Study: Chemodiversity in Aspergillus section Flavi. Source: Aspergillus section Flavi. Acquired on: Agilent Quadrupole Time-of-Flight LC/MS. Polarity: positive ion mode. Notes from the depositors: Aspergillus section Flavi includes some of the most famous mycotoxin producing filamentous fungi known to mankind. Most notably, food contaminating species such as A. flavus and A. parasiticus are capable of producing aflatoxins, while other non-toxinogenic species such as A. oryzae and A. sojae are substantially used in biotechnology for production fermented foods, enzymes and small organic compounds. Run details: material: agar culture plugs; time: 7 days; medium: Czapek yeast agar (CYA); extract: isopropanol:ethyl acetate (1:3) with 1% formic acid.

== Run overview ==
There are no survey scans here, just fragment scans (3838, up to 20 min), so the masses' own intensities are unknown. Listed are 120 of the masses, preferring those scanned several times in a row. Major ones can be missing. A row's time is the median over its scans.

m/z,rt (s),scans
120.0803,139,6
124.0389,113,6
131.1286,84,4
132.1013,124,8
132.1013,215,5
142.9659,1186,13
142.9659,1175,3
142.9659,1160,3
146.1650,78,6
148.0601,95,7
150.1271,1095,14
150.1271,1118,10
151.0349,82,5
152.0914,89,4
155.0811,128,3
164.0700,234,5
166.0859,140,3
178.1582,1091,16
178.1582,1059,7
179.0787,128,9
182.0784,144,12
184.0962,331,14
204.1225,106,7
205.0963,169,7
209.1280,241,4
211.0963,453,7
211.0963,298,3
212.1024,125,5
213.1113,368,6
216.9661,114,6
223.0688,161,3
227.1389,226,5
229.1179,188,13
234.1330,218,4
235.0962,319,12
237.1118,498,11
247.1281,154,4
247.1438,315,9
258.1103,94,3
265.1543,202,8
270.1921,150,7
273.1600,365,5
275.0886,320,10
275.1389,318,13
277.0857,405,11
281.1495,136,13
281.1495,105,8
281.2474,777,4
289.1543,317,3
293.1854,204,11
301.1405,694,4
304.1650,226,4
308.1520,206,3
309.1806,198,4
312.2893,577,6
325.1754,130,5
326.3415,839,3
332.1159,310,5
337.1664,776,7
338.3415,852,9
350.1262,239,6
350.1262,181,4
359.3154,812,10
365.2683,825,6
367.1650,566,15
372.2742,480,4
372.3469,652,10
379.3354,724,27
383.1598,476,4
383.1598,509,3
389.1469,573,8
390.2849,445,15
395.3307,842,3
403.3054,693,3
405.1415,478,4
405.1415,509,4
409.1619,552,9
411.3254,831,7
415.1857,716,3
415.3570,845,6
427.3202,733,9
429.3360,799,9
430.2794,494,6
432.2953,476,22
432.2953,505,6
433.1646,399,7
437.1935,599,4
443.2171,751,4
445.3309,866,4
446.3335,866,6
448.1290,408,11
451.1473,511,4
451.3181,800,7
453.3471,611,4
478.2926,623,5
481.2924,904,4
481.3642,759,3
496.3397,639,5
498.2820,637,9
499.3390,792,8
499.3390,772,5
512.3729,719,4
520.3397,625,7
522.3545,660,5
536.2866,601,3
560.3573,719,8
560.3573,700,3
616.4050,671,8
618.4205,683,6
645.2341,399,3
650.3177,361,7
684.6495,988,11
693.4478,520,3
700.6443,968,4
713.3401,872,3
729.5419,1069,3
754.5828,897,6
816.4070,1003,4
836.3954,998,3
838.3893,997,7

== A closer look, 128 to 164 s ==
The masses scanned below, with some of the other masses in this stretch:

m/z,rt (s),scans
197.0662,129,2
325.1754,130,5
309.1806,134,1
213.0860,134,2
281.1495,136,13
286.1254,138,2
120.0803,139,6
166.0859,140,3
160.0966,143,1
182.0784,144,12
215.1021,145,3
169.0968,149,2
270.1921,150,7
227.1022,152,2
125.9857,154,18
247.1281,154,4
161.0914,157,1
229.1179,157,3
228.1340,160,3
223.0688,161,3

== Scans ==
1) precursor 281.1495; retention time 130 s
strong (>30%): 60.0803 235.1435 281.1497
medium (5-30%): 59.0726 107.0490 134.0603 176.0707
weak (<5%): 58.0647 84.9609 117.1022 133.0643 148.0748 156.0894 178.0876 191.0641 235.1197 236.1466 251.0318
Ion formula probably C14H21N2O4+. Likely class: Carboxylic acids and derivatives.
Chance of each structure for C14H20N2O4 [M+H]+: CCC(C)C(N=Cc1c(CO)cnc(C)c1O)C(=O)O 0.16; Val-Tyr, CC(C)C(N)C(=O)NC(Cc1ccc(O)cc1)C(=O)O 0.03; something else 0.81
Assigned peaks: 281.1497 C14H21N2O4+ precursor; 235.1435 C13H19N2O2+ (loss of CH2O2); 176.0707 C10H10NO2+ (loss of C4H11NO2); 134.0603 C8H8NO+ (loss of C6H13NO3); 133.0643 C9H9O+ (loss of C5H12N2O3); 117.1022 C5H13N2O+ (loss of C9H8O3); 107.0490 C7H7O+ (loss of C7H14N2O3); 60.0803 C3H10N+; 58.0647 C3H8N+

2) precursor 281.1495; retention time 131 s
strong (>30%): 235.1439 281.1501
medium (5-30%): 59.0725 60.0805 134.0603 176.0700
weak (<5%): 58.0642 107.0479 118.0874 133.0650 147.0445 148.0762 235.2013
Ion formula probably C14H21N2O4+. Likely class: Carboxylic acids and derivatives.
Chance of each structure for C14H20N2O4 [M+H]+: CCC(C)C(N=Cc1c(CO)cnc(C)c1O)C(=O)O 0.17; Val-Tyr, CC(C)C(N)C(=O)NC(Cc1ccc(O)cc1)C(=O)O 0.03; something else 0.80
Assigned peaks: 281.1501 C14H21N2O4+ precursor; 235.1439 C13H19N2O2+ (loss of CH2O2); 176.0700 C10H10NO2+ (loss of C4H11NO2); 148.0762 C9H10NO+ (loss of C5H11NO3); 134.0603 C8H8NO+ (loss of C6H13NO3); 107.0479 C7H7O+ (loss of C7H14N2O3); 60.0805 C3H10N+; 58.0642 C3H8N+

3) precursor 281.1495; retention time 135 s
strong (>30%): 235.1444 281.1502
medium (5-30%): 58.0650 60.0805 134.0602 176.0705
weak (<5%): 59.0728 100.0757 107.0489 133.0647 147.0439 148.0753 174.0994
Ion formula probably C14H21N2O4+. Likely class: Carboxylic acids and derivatives.
Chance of each structure for C14H20N2O4 [M+H]+: CCC(C)C(N=Cc1c(CO)cnc(C)c1O)C(=O)O 0.17; Val-Tyr, CC(C)C(N)C(=O)NC(Cc1ccc(O)cc1)C(=O)O 0.03; something else 0.80
Assigned peaks: 281.1502 C14H21N2O4+ precursor; 235.1444 C13H19N2O2+ (loss of CH2O2); 176.0705 C10H10NO2+ (loss of C4H11NO2); 148.0753 C9H10NO+ (loss of C5H11NO3); 134.0602 C8H8NO+ (loss of C6H13NO3); 133.0647 C9H9O+ (loss of C5H12N2O3); 107.0489 C7H7O+ (loss of C7H14N2O3); 60.0805 C3H10N+; 58.0650 C3H8N+

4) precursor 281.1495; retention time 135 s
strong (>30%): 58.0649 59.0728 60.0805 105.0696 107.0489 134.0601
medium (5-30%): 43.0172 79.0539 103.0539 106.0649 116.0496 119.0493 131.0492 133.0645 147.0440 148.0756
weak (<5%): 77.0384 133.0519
Ion formula probably C14H21N2O4+.
Chance of each structure for C14H21N2O4 [M]+: C[N+](C)(C)CC(=O)NC(Cc1ccc(O)cc1)C(=O)O 0.12; something else 0.88
Assigned peaks: 148.0756 C9H10NO+ (loss of C5H11NO3); 147.0440 C9H7O2+ (loss of C5H14N2O2); 134.0601 C8H8NO+ (loss of C6H13NO3); 133.0645 C9H9O+ (loss of C5H12N2O3); 131.0492 C9H7O+ (loss of C5H14N2O3); 119.0493 C8H7O+ (loss of C6H14N2O3); 116.0496 C8H6N+ (loss of C6H15NO4); 107.0489 C7H7O+ (loss of C7H14N2O3); 106.0649 C7H8N+ (loss of C7H13NO4); 105.0696 C8H9+ (loss of C6H12N2O4); 103.0539 C8H7+ (loss of C6H14N2O4); 79.0539 C6H7+; 77.0384 C6H5+; 60.0805 C3H10N+; 58.0649 C3H8N+; 43.0172 C2H3O+

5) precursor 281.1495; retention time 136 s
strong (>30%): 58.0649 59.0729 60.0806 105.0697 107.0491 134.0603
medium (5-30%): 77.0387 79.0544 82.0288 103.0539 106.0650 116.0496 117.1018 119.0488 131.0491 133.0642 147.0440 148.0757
Ion formula probably C14H21N2O4+.
Chance of each structure for C14H21N2O4 [M]+: C[N+](C)(C)CC(=O)NC(Cc1ccc(O)cc1)C(=O)O 0.12; something else 0.88
Assigned peaks: 148.0757 C9H10NO+ (loss of C5H11NO3); 147.0440 C9H7O2+ (loss of C5H14N2O2); 134.0603 C8H8NO+ (loss of C6H13NO3); 133.0642 C9H9O+ (loss of C5H12N2O3); 131.0491 C9H7O+ (loss of C5H14N2O3); 119.0488 C8H7O+ (loss of C6H14N2O3); 117.1018 C5H13N2O+ (loss of C9H8O3); 116.0496 C8H6N+ (loss of C6H15NO4); 107.0491 C7H7O+ (loss of C7H14N2O3); 106.0650 C7H8N+ (loss of C7H13NO4); 105.0697 C8H9+ (loss of C6H12N2O4); 103.0539 C8H7+ (loss of C6H14N2O4); 82.0288 C4H4NO+ (loss of C10H17NO3); 79.0544 C6H7+; 77.0387 C6H5+; 60.0806 C3H10N+; 58.0649 C3H8N+

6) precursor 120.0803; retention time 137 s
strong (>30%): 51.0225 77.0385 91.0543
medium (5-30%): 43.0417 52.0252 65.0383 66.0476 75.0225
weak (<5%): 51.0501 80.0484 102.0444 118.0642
Ion formula C8H10N+; adduct and structure open. Likely class: Benzene and substituted derivatives. Possibly formed in the source.
Assigned peaks: 91.0543 C7H7+ (loss of CH3N); 77.0385 C6H5+ (loss of C2H5N); 65.0383 C5H5+ (loss of C3H5N); 51.0225 C4H3+ (loss of C4H7N)

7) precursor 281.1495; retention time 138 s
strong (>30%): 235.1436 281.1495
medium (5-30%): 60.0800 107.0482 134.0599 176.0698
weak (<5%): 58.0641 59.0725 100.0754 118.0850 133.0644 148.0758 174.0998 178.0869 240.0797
Ion formula probably C14H21N2O4+. Likely class: Carboxylic acids and derivatives.
Chance of each structure for C14H20N2O4 [M+H]+: CCC(C)C(N=Cc1c(CO)cnc(C)c1O)C(=O)O 0.17; Val-Tyr, CC(C)C(N)C(=O)NC(Cc1ccc(O)cc1)C(=O)O 0.03; something else 0.80
Assigned peaks: 281.1495 C14H21N2O4+ precursor; 235.1436 C13H19N2O2+ (loss of CH2O2); 176.0698 C10H10NO2+ (loss of C4H11NO2); 148.0758 C9H10NO+ (loss of C5H11NO3); 134.0599 C8H8NO+ (loss of C6H13NO3); 133.0644 C9H9O+ (loss of C5H12N2O3); 107.0482 C7H7O+ (loss of C7H14N2O3); 60.0800 C3H10N+; 58.0641 C3H8N+

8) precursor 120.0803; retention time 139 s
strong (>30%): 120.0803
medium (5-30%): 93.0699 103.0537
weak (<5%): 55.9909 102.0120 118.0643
Ion formula C8H10N+; adduct and structure open. Possibly formed in the source.
Assigned peaks: 120.0803 C8H10N+ precursor; 103.0537 C8H7+ (loss of NH3); 93.0699 C7H9+ (loss of HCN)

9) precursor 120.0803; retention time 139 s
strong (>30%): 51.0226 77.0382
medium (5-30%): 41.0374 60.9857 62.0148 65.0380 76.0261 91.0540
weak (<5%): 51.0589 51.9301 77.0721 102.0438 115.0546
Ion formula C8H10N+; adduct and structure open. Possibly formed in the source.
Assigned peaks: 91.0540 C7H7+ (loss of CH3N); 77.0382 C6H5+ (loss of C2H5N); 65.0380 C5H5+ (loss of C3H5N); 51.0226 C4H3+ (loss of C4H7N)

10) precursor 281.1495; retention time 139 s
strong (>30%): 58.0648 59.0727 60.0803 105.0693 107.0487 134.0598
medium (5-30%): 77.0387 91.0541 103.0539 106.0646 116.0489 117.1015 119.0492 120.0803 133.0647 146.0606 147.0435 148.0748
Ion formula probably C14H21N2O4+.
Chance of each structure for C14H21N2O4 [M]+: C[N+](C)(C)CC(=O)NC(Cc1ccc(O)cc1)C(=O)O 0.12; something else 0.88
Assigned peaks: 148.0748 C9H10NO+ (loss of C5H11NO3); 147.0435 C9H7O2+ (loss of C5H14N2O2); 146.0606 C9H8NO+ (loss of C5H13NO3); 134.0598 C8H8NO+ (loss of C6H13NO3); 133.0647 C9H9O+ (loss of C5H12N2O3); 120.0803 C8H10N+ (loss of C6H11NO4); 119.0492 C8H7O+ (loss of C6H14N2O3); 117.1015 C5H13N2O+ (loss of C9H8O3); 116.0489 C8H6N+ (loss of C6H15NO4); 107.0487 C7H7O+ (loss of C7H14N2O3); 106.0646 C7H8N+ (loss of C7H13NO4); 105.0693 C8H9+ (loss of C6H12N2O4); 103.0539 C8H7+ (loss of C6H14N2O4); 91.0541 C7H7+ (loss of C7H14N2O4); 77.0387 C6H5+; 60.0803 C3H10N+; 58.0648 C3H8N+

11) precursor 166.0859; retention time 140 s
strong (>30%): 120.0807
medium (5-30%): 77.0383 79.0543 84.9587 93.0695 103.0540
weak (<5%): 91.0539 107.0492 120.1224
[M+H]+, C9H11NO2, NC(Cc1ccccc1)C(=O)O, Phenylalanine [level 2]. Class: Carboxylic acids and derivatives.
Assigned peaks: 120.0807 C8H10N+ phenylalanine immonium; 107.0492 C7H7O+ (loss of C2H5NO); 103.0540 C8H7+ (loss of CH5NO2); 93.0695 C7H9+ from *Cc1ccccc1; 91.0539 C7H7+ benzyl/tropylium; 79.0543 C6H7+ from *c1ccccc1; 77.0383 C6H5+ phenyl

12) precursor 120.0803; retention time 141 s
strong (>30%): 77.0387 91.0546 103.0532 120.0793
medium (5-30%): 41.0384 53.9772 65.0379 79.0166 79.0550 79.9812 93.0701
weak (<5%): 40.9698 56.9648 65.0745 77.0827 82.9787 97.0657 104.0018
Ion formula C8H10N+; adduct and structure open. Possibly formed in the source.
Assigned peaks: 120.0793 C8H10N+ precursor; 103.0532 C8H7+ (loss of NH3); 93.0701 C7H9+ (loss of HCN); 91.0546 C7H7+ (loss of CH3N); 77.0387 C6H5+ (loss of C2H5N); 65.0379 C5H5+ (loss of C3H5N); 41.0384 C3H5+ (loss of C5H5N)

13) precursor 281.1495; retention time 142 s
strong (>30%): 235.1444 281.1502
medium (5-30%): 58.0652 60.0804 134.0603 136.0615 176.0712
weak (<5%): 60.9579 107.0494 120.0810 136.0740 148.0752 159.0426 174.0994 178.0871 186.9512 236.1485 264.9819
Ion formula probably C14H21N2O4+. Likely class: Carboxylic acids and derivatives.
Chance of each structure for C14H20N2O4 [M+H]+: CCC(C)C(N=Cc1c(CO)cnc(C)c1O)C(=O)O 0.16; Val-Tyr, CC(C)C(N)C(=O)NC(Cc1ccc(O)cc1)C(=O)O 0.03; something else 0.81
Assigned peaks: 281.1502 C14H21N2O4+ precursor; 235.1444 C13H19N2O2+ (loss of CH2O2); 134.0603 C8H8NO+ (loss of C6H13NO3); 120.0810 C8H10N+ (loss of C6H11NO4); 107.0494 C7H7O+ (loss of C7H14N2O3); 60.0804 C3H10N+; 58.0652 C3H8N+

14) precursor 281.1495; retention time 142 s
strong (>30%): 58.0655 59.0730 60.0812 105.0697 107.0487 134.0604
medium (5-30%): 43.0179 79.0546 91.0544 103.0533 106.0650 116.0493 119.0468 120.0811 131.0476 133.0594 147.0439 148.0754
Ion formula probably C14H21N2O4+.
Chance of each structure for C14H21N2O4 [M]+: C[N+](C)(C)CC(=O)NC(Cc1ccc(O)cc1)C(=O)O 0.12; something else 0.88
Assigned peaks: 148.0754 C9H10NO+ (loss of C5H11NO3); 147.0439 C9H7O2+ (loss of C5H14N2O2); 134.0604 C8H8NO+ (loss of C6H13NO3); 133.0594 C4H9N2O3+ (loss of C10H12O); 120.0811 C8H10N+ (loss of C6H11NO4); 116.0493 C8H6N+ (loss of C6H15NO4); 107.0487 C7H7O+ (loss of C7H14N2O3); 106.0650 C7H8N+ (loss of C7H13NO4); 105.0697 C8H9+ (loss of C6H12N2O4); 103.0533 C8H7+ (loss of C6H14N2O4); 91.0544 C7H7+ (loss of C7H14N2O4); 79.0546 C6H7+; 60.0812 C3H10N+; 58.0655 C3H8N+; 43.0179 C2H3O+

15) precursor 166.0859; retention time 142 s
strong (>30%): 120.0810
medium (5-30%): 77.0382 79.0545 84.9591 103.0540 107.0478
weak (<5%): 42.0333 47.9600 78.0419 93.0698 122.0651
C9H11NO2, seen as [M+H]+. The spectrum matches Phenylalanine, NC(Cc1ccccc1)C(=O)O (MSI level 2).
Assigned peaks: 120.0810 C8H10N+ phenylalanine immonium; 103.0540 C8H7+ (loss of CH5NO2); 93.0698 C7H9+ from *Cc1ccccc1; 79.0545 C6H7+ from *c1ccccc1; 77.0382 C6H5+ phenyl

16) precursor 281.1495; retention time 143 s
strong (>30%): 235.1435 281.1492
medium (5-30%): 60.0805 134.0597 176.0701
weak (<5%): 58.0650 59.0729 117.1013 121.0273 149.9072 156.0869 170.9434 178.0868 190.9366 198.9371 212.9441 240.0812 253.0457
Ion formula probably C14H21N2O4+.
Assigned peaks: 281.1492 C14H21N2O4+ precursor; 235.1435 C13H19N2O2+ (loss of CH2O2); 176.0701 C10H10NO2+ (loss of C4H11NO2); 134.0597 C8H8NO+ (loss of C6H13NO3); 121.0273 C7H5O2+ (loss of C7H16N2O2); 117.1013 C5H13N2O+ (loss of C9H8O3); 60.0805 C3H10N+; 58.0650 C3H8N+

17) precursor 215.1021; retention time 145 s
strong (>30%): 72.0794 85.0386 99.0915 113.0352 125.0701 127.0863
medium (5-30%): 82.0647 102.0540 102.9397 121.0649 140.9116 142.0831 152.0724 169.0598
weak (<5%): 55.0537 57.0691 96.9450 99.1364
C9H15N2O4+; most likely C9H14N2O4 as [M+H]+. No structure assigned.
Chance of each structure for C9H14N2O4 [M+H]+: Cairomycin A, CC(C)C1NC(=O)C(CC(=O)O)NC1=O 0.19; something else 0.81
Assigned peaks: 169.0598 C7H9N2O3+ (loss of C2H6O); 127.0863 C6H11N2O+ (loss of C3H4O3); 125.0701 C6H9N2O+ (loss of C3H6O3); 121.0649 C8H9O+ (loss of CH6N2O3); 113.0352 C4H5N2O2+ (loss of C5H10O2); 102.0540 C4H8NO2+ (loss of C5H7NO2); 99.0915 C5H11N2+ (loss of C4H4O4); 85.0386 C3H5N2O+ (loss of C6H10O3); 82.0647 C5H8N+ (loss of C4H7NO4); 57.0691 C4H9+ (loss of C5H6N2O4)

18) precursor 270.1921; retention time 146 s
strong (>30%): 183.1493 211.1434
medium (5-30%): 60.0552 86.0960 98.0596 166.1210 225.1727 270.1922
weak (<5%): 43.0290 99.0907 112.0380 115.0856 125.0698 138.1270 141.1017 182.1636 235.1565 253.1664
C12H24N5O2+; most likely C12H23N5O2 as [M+H]+. No structure assigned. Likely class: Carboxylic acids and derivatives.
Chance of each structure for C12H23N5O2 [M+H]+: cyclo(L-Leu-Arg), CC(C)CC1NC(=O)C(CCCNC(=N)N)NC1=O 0.44; CCC(C)C1NC(=O)C(CCCNC(=N)N)NC1=O (in silico) 0.07; something else 0.49
Assigned peaks: 270.1922 C12H24N5O2+ precursor; 253.1664 C12H21N4O2+ (loss of NH3); 211.1434 C11H19N2O2+ (loss of CH5N3); 183.1493 C10H19N2O+ (loss of C2H5N3O); 166.1210 C8H14N4+•; 98.0596 C5H8NO+ (loss of C7H16N4O); 86.0960 C5H12N+ (loss of C7H12N4O2)

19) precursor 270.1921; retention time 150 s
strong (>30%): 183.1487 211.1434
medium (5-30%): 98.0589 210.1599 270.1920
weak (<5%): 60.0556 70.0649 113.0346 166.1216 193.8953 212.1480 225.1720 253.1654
C12H24N5O2+; most likely C12H23N5O2 as [M+H]+. No structure assigned. Likely class: Carboxylic acids and derivatives.
Chance of each structure for C12H23N5O2 [M+H]+: cyclo(L-Leu-Arg), CC(C)CC1NC(=O)C(CCCNC(=N)N)NC1=O 0.44; CCC(C)C1NC(=O)C(CCCNC(=N)N)NC1=O (in silico) 0.07; something else 0.49
Assigned peaks: 270.1920 C12H24N5O2+ precursor; 253.1654 C12H21N4O2+ (loss of NH3); 211.1434 C11H19N2O2+ (loss of CH5N3); 210.1599 C11H20N3O+ (loss of CH4N2O); 183.1487 C10H19N2O+ (loss of C2H5N3O); 98.0589 C5H8NO+ (loss of C7H16N4O)

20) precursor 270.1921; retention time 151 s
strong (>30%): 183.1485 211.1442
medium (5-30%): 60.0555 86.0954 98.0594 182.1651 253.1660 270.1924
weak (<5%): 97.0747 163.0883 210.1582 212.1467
C12H24N5O2+; most likely C12H23N5O2 as [M+H]+. No structure assigned.
Chance of each structure for C12H23N5O2 [M+H]+: cyclo(L-Leu-Arg), CC(C)CC1NC(=O)C(CCCNC(=N)N)NC1=O 0.44; CCC(C)C1NC(=O)C(CCCNC(=N)N)NC1=O (in silico) 0.07; something else 0.49
Assigned peaks: 270.1924 C12H24N5O2+ precursor; 253.1660 C12H21N4O2+ (loss of NH3); 211.1442 C11H19N2O2+ (loss of CH5N3); 183.1485 C10H19N2O+ (loss of C2H5N3O); 182.1651 C10H20N3+ (loss of C2H4N2O2); 98.0594 C5H8NO+ (loss of C7H16N4O); 86.0954 C5H12N+ (loss of C7H12N4O2)

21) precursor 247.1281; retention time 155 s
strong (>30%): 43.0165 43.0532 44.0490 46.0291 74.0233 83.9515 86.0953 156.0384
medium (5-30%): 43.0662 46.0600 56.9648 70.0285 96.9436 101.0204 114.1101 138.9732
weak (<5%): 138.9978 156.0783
C10H19N2O5+; most likely C10H18N2O5 as [M+H]+. No structure assigned. A better scan would help confirm this.
Chance of each structure for C10H18N2O5 [M+H]+: beta-Aspartylleucine, CC(C)CC(NC(=O)CC(N)C(=O)O)C(=O)O 0.32; something else 0.68
Assigned peaks: 86.0953 C5H12N+ (loss of C5H7NO5); 74.0233 C2H4NO2+ (loss of C8H15NO3); 70.0285 C3H4NO+ (loss of C7H15NO4); 46.0291 CH4NO+; 44.0490 C2H6N+; 43.0532 C3H7+

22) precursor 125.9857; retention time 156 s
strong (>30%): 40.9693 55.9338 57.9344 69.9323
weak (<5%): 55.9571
Likely inorganic or metal-containing ion.

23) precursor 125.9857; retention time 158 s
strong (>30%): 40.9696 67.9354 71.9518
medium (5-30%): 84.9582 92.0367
Likely inorganic or metal-containing ion.

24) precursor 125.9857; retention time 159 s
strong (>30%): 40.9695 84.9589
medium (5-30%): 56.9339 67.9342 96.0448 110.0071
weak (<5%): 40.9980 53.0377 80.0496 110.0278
Likely inorganic or metal-containing ion.

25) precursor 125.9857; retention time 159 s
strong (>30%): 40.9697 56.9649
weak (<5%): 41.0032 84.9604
Likely inorganic or metal-containing ion. A better scan would help confirm this.

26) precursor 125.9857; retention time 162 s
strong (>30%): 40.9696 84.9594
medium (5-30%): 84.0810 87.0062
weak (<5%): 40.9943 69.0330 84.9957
Likely inorganic or metal-containing ion.

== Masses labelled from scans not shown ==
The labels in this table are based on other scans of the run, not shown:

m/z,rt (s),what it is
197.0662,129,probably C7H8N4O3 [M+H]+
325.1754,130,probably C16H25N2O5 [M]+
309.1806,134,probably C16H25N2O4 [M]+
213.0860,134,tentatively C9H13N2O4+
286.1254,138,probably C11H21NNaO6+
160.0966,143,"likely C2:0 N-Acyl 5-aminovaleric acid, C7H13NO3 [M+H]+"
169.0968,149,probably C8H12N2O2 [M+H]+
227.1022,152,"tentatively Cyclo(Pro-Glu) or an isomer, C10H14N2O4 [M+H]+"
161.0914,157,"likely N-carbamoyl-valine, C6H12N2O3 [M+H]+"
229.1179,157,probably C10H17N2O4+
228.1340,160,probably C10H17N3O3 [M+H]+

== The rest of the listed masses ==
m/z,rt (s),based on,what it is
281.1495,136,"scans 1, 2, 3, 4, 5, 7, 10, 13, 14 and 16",tentatively C14H21N2O4+
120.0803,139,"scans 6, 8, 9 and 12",C8H10N+
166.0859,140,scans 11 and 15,"putatively Phenylalanine, C9H11NO2 [M+H]+"
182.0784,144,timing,probably [M+Na]+ of the molecule that gives 160.0966 (likely C2:0 N-Acyl 5-aminovaleric acid)
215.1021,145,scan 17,probably C9H14N2O4 [M+H]+
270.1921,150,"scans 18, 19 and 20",probably C12H23N5O2 [M+H]+
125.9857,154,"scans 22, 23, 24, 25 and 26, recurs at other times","probably an inorganic or metal-containing ion (perhaps background, or a peak's tail)"
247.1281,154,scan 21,probably C10H18N2O5 [M+H]+
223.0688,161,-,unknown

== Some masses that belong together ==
- At 143 s, 2 masses probably come from one molecule, likely C2:0 N-Acyl 5-aminovaleric acid (C7H13NO3): 160.0966 [M+H]+ and 182.0784 [M+Na]+.